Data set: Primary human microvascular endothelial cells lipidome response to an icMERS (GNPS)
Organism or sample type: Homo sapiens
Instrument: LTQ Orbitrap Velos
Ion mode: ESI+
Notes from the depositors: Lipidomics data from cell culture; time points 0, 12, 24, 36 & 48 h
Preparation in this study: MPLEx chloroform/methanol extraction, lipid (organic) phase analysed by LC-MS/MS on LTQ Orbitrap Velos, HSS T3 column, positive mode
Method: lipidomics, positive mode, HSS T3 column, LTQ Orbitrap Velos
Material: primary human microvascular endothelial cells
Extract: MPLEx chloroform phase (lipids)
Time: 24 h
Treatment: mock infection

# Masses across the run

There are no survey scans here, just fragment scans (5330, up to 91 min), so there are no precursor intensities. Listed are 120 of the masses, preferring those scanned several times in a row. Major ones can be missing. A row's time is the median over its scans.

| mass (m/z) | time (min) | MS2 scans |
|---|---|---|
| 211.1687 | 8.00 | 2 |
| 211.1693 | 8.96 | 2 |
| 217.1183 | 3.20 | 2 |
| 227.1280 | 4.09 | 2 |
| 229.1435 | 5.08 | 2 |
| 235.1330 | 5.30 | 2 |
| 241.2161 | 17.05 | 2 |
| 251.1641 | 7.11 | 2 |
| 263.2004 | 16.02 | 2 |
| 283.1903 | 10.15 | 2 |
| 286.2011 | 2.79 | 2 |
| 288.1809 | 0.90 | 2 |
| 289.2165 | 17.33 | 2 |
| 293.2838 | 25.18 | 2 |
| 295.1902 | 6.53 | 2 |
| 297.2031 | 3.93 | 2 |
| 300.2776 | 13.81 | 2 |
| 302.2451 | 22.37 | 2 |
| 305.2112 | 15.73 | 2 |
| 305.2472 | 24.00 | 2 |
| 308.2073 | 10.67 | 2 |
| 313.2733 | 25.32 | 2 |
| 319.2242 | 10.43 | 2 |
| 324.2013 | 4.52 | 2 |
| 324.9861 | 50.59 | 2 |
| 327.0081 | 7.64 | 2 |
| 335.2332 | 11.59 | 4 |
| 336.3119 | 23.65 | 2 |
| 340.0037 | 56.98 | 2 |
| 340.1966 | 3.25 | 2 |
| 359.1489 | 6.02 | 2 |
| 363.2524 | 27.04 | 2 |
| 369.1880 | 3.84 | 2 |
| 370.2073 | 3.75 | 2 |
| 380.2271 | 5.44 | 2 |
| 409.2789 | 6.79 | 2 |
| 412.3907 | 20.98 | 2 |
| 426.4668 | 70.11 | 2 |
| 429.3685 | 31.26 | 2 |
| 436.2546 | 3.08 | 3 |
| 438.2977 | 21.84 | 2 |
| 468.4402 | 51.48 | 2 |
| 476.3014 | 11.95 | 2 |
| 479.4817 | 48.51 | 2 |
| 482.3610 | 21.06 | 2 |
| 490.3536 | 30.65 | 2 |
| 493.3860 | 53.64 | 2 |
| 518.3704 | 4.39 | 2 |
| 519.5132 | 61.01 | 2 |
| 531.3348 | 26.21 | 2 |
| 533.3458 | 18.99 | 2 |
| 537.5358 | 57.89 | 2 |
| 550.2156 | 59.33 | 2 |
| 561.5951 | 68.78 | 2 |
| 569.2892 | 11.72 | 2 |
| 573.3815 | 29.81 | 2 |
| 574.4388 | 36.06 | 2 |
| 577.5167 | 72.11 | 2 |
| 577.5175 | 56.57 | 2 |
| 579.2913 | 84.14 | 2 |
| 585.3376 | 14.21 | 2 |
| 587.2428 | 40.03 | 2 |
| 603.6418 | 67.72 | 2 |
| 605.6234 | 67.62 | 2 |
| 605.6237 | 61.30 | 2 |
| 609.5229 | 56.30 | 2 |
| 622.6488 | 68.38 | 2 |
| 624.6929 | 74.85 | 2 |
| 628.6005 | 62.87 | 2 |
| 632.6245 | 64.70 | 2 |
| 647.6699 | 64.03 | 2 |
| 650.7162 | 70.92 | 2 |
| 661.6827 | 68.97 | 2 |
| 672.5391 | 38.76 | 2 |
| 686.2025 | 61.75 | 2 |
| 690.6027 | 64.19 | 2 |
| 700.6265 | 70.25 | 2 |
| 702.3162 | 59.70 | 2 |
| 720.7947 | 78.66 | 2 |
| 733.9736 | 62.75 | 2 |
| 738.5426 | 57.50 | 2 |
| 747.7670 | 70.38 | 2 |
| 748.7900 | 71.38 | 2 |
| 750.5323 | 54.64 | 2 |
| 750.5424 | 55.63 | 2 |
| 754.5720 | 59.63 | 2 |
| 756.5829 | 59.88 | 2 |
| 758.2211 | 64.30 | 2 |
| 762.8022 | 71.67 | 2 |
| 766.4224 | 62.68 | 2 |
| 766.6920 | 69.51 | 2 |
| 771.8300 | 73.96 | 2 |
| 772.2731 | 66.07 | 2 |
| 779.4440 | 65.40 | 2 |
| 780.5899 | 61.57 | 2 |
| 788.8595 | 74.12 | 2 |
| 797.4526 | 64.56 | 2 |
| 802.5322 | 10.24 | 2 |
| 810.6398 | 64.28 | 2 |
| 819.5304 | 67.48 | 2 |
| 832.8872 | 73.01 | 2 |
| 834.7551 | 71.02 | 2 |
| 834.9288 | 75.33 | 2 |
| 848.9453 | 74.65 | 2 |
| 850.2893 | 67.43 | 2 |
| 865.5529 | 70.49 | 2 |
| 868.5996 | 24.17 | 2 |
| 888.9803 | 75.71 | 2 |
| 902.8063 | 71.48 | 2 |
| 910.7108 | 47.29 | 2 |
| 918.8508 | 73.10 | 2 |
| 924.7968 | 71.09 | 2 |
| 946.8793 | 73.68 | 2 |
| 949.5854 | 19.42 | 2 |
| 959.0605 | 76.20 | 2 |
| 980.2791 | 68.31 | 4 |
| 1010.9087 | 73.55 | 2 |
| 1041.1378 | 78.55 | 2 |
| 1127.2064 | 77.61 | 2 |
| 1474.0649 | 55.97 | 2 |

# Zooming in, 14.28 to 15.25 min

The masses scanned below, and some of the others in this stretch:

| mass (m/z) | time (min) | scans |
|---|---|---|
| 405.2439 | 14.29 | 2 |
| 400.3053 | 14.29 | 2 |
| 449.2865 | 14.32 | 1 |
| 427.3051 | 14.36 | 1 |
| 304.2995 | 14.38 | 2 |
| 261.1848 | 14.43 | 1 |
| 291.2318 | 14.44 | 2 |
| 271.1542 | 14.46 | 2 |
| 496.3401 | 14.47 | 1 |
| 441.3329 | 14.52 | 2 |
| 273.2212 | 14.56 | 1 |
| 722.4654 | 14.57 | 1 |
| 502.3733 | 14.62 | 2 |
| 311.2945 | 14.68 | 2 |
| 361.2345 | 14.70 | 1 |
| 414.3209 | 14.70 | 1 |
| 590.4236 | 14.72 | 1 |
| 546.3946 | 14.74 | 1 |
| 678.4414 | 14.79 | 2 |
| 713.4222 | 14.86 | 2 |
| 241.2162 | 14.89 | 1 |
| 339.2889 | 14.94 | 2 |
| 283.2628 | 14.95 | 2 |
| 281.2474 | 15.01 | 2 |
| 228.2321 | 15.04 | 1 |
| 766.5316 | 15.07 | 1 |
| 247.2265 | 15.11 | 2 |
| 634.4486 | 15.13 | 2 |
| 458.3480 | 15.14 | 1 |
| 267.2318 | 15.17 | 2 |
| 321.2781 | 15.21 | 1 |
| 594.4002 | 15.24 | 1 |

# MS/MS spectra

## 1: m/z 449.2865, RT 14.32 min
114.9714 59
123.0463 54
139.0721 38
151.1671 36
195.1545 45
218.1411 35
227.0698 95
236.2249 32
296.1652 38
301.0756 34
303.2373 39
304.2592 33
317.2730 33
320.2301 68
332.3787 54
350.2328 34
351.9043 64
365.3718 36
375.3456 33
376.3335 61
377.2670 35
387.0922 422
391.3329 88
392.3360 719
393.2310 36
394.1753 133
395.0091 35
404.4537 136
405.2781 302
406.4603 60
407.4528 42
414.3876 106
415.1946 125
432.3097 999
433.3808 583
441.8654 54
Composition C24H42NaO6+; not identified further. This ion alone may not settle the call.

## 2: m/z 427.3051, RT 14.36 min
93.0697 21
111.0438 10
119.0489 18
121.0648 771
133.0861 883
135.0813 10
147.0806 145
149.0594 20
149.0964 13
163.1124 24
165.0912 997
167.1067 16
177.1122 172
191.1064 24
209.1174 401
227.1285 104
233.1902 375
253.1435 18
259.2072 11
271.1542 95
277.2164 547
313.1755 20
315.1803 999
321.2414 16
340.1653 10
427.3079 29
[M+H]+ of C24H42O6; best candidate, uncertain: CC(C)(C)CC(C)(C)c1ccc(OCCOCCOCCOCCOCCO)cc1. (p = 0.69).
Ranked candidates for C24H42O6 [M+H]+:
CC(C)(C)CC(C)(C)c1ccc(OCCOCCOCCOCCOCCO)cc1 69%
CCCCCC(C)(C)c1ccc(OCCOCCOCCOCCOCCO)cc1 4%
something else 27%
Peaks:
427.3079 precursor
315.1803 C16H27O6+
277.2164 C18H29O2+
271.1542 C14H23O5+
233.1902 C16H25O+
227.1285 C12H19O4+
209.1174 C12H17O3+
165.0912 C10H13O2+
147.0806 C10H11O+
121.0648 C8H9O+

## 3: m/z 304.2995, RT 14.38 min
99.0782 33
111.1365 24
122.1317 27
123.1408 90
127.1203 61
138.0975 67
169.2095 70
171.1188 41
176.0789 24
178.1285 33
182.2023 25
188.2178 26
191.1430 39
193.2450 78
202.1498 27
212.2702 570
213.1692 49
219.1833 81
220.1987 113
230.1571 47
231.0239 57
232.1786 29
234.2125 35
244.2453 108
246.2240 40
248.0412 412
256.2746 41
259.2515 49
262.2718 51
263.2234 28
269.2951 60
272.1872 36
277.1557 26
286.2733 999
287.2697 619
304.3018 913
Composition C21H38N+; not identified further. This scan alone may not settle the call. Some main peaks are unassigned, so the spectrum may be mixed.

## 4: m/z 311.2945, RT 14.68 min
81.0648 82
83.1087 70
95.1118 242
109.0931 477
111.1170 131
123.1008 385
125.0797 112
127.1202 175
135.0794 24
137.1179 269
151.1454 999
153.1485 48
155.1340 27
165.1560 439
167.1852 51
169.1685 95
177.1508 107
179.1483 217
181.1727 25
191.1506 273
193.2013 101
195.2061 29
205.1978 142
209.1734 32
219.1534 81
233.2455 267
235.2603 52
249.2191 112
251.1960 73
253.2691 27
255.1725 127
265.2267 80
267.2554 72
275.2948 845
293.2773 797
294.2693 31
Best ion formula, uncertain: C20H39O2+. This scan alone may not settle the call. Some main peaks are unassigned, so the spectrum may be mixed.

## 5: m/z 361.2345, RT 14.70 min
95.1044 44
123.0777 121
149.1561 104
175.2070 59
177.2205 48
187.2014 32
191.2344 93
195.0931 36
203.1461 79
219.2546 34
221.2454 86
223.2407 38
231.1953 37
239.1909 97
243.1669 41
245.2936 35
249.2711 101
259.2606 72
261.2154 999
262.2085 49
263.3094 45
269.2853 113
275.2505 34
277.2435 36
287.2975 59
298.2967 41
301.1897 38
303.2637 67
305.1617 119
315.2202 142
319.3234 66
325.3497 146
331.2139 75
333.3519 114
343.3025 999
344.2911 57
Composition C20H34NaO4+; not identified further. This ion alone may not settle the call. Some main peaks are unassigned, so the spectrum may be mixed.

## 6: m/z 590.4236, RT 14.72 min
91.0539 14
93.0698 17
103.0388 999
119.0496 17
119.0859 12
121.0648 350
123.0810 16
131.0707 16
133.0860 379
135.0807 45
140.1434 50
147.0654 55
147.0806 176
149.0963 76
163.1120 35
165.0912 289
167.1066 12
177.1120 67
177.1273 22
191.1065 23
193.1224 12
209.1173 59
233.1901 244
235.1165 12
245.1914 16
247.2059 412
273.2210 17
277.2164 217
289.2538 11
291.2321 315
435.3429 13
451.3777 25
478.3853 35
[M+NH4]+ of C31H56O9; a weak lead is CCCCCCCCCc1ccc(OCCOCCOCCOCCOCCOCCOCCOCCO)cc1 or something close to it. (p = 0.51).
Ranked candidates for C31H56O9 [M+NH4]+:
CCCCCCCCCc1ccc(OCCOCCOCCOCCOCCOCCOCCOCCO)cc1 20%
CCCCCCC(C)(C)c1ccc(OCCOCCOCCOCCOCCOCCOCCOCCO)cc1 11%
something else 69%
Peaks:
291.2321 C19H31O2+
277.2164 C18H29O2+
247.2059 C17H27O+
233.1901 C16H25O+
209.1173 C12H17O3+
165.0912 C10H13O2+
149.0963 C10H13O+
147.0806 C10H11O+
147.0654 C6H11O4+
135.0807 C9H11O+
121.0648 C8H9O+
103.0388 C4H7O3+

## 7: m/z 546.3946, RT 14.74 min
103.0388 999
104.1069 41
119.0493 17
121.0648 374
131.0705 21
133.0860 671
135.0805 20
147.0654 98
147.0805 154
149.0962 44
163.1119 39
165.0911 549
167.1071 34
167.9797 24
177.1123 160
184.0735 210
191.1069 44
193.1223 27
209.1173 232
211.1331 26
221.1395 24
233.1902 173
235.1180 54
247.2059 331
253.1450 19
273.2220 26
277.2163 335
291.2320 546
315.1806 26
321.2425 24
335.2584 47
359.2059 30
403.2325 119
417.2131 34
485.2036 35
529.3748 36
Fragments with one fitting formula: 165.0911 C10H13O2+, 147.0654 C6H11O4+, 133.0860 C6H13O3+, 121.0648 C8H9O+, 103.0388 C4H7O3+. No confident formula. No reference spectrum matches.

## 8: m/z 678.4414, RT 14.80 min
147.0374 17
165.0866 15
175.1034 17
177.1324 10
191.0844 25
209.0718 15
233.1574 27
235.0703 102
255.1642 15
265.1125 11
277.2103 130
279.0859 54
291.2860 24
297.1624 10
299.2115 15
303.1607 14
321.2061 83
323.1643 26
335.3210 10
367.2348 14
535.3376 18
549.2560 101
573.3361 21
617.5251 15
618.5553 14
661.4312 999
Composition C34H64NO12+; not identified further. This scan alone may not settle the call. Some main peaks are unassigned, so the spectrum may be mixed.

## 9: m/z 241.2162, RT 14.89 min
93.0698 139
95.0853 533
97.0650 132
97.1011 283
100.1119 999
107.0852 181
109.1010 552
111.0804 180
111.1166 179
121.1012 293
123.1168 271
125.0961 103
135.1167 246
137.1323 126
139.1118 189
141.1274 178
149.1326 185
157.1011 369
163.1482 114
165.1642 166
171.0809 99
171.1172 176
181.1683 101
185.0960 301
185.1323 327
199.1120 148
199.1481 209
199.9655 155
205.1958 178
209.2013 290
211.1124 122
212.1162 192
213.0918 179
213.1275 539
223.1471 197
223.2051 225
Best ion formula, uncertain: C15H29O2+.

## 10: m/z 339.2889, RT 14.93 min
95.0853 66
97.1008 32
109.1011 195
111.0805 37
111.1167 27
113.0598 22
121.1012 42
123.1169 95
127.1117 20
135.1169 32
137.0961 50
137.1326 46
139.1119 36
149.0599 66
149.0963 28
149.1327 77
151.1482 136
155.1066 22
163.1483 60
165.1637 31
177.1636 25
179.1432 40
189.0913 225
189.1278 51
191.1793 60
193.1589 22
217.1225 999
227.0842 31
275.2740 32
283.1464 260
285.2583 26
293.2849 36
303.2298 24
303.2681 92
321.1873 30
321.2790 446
Composition C21H39O3+; not identified further. Some main peaks are unassigned, so the spectrum may be mixed.

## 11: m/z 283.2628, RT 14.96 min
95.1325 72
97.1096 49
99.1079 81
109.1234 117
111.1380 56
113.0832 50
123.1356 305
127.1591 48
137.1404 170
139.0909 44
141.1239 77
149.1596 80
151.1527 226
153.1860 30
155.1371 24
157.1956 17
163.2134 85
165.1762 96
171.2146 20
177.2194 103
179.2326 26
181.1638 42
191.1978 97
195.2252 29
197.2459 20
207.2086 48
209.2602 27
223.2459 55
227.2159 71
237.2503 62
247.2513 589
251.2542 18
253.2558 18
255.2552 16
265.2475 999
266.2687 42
Best ion formula, uncertain: C18H35O2+. Some main peaks are unassigned, so the spectrum may be mixed.

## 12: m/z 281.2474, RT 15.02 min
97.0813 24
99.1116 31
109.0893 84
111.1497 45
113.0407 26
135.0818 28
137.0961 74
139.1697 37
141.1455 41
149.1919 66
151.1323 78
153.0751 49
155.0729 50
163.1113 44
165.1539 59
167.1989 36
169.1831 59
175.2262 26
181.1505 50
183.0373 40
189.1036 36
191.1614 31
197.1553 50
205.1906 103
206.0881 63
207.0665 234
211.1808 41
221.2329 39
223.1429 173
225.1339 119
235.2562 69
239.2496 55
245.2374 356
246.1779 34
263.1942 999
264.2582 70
Composition C18H33O2+; not identified further. This scan alone may not settle the call. Some main peaks are unassigned, so the spectrum may be mixed.

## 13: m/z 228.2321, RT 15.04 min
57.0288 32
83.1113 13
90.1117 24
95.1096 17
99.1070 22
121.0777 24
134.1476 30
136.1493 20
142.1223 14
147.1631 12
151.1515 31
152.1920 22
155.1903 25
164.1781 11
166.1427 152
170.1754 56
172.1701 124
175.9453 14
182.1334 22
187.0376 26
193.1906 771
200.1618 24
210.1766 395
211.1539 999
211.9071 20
Mass differences fit C4H8 to 172.1701. Fragments with one fitting formula: 172.1701 C10H22NO+. No confident formula. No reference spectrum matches.

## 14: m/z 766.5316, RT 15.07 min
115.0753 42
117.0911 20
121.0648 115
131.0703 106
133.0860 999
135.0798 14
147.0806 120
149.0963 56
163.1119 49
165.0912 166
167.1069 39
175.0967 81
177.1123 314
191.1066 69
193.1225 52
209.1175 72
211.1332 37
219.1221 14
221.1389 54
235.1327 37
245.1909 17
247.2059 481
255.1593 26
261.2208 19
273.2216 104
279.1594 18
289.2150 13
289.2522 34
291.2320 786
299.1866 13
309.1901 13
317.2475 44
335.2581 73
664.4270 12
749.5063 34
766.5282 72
[M+NH4]+ of C39H72O13; a weak lead is CCCCCCCCCc1ccc(OCCOCCOCCOCCOCCOCCOCCOCCOCCOCCOCCOCCO)cc1 or something close to it. (p = 0.53). Likely class: Phenol ethers.
Ranked candidates for C39H72O13 [M+NH4]+:
CCCCCCCCCc1ccc(OCCOCCOCCOCCOCCOCCOCCOCCOCCOCCOCCOCCO)cc1 36%
CCC(C)CCC(CC)c1ccc(OCCOCCOCCOCCOCCOCCOCCOCCOCCOCCOCCOCCO)cc1 4%
CCCCCCC(C)(C)c1ccc(OCCOCCOCCOCCOCCOCCOCCOCCOCCOCCOCCOCCO)cc1 3%
something else 57%
Peaks:
766.5282 precursor
335.2581 C21H35O3+
317.2475 C21H33O2+
291.2320 C19H31O2+
273.2216 C19H29O+
247.2059 C17H27O+
221.1389 C10H21O5+
209.1175 C12H17O3+
193.1225 C12H17O2+
191.1066 C12H15O2+
177.1123 C8H17O4+
175.0967 C8H15O4+
165.0912 C10H13O2+
163.1119 C11H15O+
149.0963 C10H13O+
147.0806 C10H11O+
133.0860 C6H13O3+
131.0703 C6H11O3+
121.0648 C8H9O+
115.0753 C6H11O2+

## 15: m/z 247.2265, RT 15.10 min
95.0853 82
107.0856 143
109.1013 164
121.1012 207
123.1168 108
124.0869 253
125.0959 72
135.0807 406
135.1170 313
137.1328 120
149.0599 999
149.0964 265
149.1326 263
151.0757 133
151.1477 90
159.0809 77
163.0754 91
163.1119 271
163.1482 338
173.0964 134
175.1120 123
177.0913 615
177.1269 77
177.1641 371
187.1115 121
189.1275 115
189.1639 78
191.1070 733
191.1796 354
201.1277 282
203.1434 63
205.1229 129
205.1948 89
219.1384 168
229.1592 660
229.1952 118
No confident formula. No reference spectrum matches.

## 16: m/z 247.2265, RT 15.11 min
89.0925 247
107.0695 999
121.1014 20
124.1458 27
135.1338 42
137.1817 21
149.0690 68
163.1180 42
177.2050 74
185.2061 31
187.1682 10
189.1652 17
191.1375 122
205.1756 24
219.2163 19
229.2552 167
Best ion formula, uncertain: C14H31O3+. (p = 0.68).
Peaks:
107.0695 C4H11O3+

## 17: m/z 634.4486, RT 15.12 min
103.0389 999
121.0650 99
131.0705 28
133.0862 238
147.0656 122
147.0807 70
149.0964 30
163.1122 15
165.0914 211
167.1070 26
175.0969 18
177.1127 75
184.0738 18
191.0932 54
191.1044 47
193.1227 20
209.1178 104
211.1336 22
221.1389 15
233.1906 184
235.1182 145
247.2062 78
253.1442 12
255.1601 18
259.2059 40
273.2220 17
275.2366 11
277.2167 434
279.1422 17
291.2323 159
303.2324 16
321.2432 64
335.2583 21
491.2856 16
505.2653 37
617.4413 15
Likely Nonoxynol-9, CCCCCCCCCc1ccc(OCCOCCOCCOCCOCCOCCOCCOCCOCCO)cc1 or a close isomer (C33H60O10, [M+NH4]+). (p = 0.89).
Ranked candidates for C33H60O10 [M+NH4]+:
Nonoxynol-9, CCCCCCCCCc1ccc(OCCOCCOCCOCCOCCOCCOCCOCCOCCO)cc1 48%
CCC(C)CCC(CC)c1ccc(OCCOCCOCCOCCOCCOCCOCCOCCOCCO)cc1 5%
CCCCCCC(C)(C)c1ccc(OCCOCCOCCOCCOCCOCCOCCOCCOCCO)cc1 3%
something else 44%
Peaks:
321.2432 C20H33O3+
291.2323 C19H31O2+
277.2167 C18H29O2+
259.2059 C18H27O+
247.2062 C17H27O+
235.1182 C10H19O6+
233.1906 C16H25O+
209.1178 C12H17O3+
177.1127 C8H17O4+
165.0914 C10H13O2+
147.0807 C10H11O+
147.0656 C6H11O4+
133.0862 C6H13O3+
121.0650 C8H9O+
103.0389 C4H7O3+

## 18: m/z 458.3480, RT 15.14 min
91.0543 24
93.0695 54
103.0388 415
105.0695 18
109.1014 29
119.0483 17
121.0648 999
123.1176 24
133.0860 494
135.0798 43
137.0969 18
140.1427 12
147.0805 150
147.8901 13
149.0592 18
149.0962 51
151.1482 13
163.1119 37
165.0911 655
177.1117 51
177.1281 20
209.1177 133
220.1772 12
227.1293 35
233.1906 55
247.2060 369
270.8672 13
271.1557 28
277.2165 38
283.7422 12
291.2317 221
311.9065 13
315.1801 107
[M+NH4]+ of C25H44O6; a weak lead is CCCCCCC(C)(C)c1ccc(OCCOCCOCCOCCOCCO)cc1 or something close to it. (p = 0.51). Likely class: Benzene and substituted derivatives.
Ranked candidates for C25H44O6 [M+NH4]+:
CCCCCCC(C)(C)c1ccc(OCCOCCOCCOCCOCCO)cc1 39%
CCCCCCCCCc1ccc(OCCOCCOCCOCCOCCO)cc1 16%
something else 45%
Peaks:
315.1801 C16H27O6+
247.2060 C17H27O+
233.1906 C16H25O+
209.1177 C12H17O3+
165.0911 C10H13O2+
149.0962 C10H13O+
147.0805 C10H11O+
135.0798 C9H11O+
121.0648 C8H9O+
103.0388 C4H7O3+
93.0695 C7H9+

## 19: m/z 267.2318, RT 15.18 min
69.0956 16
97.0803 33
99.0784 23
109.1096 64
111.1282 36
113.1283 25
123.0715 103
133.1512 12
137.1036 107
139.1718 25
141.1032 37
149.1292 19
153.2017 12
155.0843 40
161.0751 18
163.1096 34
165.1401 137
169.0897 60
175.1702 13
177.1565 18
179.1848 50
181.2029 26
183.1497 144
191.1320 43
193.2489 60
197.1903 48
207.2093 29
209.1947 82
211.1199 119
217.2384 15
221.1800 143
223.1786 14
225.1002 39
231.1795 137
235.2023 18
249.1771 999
Best ion formula, uncertain: C17H31O2+. Some main peaks are unassigned, so the spectrum may be mixed.

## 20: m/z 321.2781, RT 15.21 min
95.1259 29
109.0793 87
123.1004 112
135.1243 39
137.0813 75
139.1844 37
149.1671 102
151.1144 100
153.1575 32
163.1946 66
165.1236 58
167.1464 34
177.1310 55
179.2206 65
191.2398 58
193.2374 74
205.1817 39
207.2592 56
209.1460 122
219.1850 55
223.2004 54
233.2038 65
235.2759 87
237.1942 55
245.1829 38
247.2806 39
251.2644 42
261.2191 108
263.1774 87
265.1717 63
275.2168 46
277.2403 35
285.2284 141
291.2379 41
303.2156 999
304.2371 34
Best ion formula, uncertain: C21H37O2+. This scan alone may not settle the call. Some main peaks are unassigned, so the spectrum may be mixed.

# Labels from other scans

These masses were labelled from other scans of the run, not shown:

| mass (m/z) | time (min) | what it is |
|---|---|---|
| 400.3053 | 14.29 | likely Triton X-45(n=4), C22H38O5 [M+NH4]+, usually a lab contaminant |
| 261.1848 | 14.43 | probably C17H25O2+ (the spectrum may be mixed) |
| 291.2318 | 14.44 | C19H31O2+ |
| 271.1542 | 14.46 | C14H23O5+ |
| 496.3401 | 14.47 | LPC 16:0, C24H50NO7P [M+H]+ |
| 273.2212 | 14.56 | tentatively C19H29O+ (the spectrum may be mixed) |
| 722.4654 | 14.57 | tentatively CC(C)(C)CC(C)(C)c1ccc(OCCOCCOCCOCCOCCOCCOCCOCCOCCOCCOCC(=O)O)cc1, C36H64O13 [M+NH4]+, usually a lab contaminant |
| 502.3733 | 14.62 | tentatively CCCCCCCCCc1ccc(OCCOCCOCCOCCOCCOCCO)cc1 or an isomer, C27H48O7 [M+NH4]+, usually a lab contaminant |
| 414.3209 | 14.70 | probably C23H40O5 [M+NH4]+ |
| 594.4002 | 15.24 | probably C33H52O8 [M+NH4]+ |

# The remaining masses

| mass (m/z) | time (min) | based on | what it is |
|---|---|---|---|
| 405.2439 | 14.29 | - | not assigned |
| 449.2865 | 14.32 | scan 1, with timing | probably [M+Na]+ of the molecule that gives 427.3051 (tentatively CC(C)(C)CC(C)(C)c1ccc(OCCOCCOCCOCCOCCO)cc1), usually a lab contaminant |
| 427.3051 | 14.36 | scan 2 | tentatively CC(C)(C)CC(C)(C)c1ccc(OCCOCCOCCOCCOCCO)cc1, C24H42O6 [M+H]+, usually a lab contaminant |
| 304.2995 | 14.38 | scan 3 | probably C21H38N+ (the spectrum may be mixed) |
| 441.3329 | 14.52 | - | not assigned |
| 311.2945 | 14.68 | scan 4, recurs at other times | tentatively C20H39O2+ (the spectrum may be mixed) (perhaps background, or a peak's tail) |
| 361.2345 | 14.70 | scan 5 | probably C20H34NaO4+ (the spectrum may be mixed) |
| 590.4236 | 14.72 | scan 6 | tentatively CCCCCCCCCc1ccc(OCCOCCOCCOCCOCCOCCOCCOCCO)cc1 or an isomer, C31H56O9 [M+NH4]+, usually a lab contaminant |
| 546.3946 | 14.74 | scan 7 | not assigned |
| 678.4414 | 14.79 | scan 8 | probably C34H64NO12+ (the spectrum may be mixed) |
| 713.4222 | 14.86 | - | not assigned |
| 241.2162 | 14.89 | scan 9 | tentatively C15H29O2+ |
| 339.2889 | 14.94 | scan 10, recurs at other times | probably C21H39O3+ (the spectrum may be mixed) (perhaps background, or a peak's tail) |
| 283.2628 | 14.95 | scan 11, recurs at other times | tentatively C18H35O2+ (the spectrum may be mixed) (perhaps background, or a peak's tail) |
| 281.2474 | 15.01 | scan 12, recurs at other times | probably C18H33O2+ (the spectrum may be mixed) (perhaps background, or a peak's tail) |
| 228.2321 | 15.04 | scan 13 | not assigned |
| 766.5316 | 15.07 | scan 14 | tentatively CCCCCCCCCc1ccc(OCCOCCOCCOCCOCCOCCOCCOCCOCCOCCOCCOCCO)cc1 or an isomer, C39H72O13 [M+NH4]+, usually a lab contaminant |
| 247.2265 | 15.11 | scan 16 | tentatively C14H31O3+ |
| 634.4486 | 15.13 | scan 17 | likely Nonoxynol-9 or an isomer, C33H60O10 [M+NH4]+, usually a lab contaminant |
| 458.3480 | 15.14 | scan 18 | tentatively CCCCCCC(C)(C)c1ccc(OCCOCCOCCOCCOCCO)cc1 or an isomer, C25H44O6 [M+NH4]+, usually a lab contaminant |
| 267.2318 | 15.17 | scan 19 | tentatively C17H31O2+ (the spectrum may be mixed) |
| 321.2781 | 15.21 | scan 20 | tentatively C21H37O2+ (the spectrum may be mixed) |

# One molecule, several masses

- At 14.36 min, 2 masses probably come from one molecule, tentatively CC(C)(C)CC(C)(C)c1ccc(OCCOCCOCCOCCOCCO)cc1 (C24H42O6), usually a lab contaminant: 427.3051 [M+H]+ and 449.2865 [M+Na]+.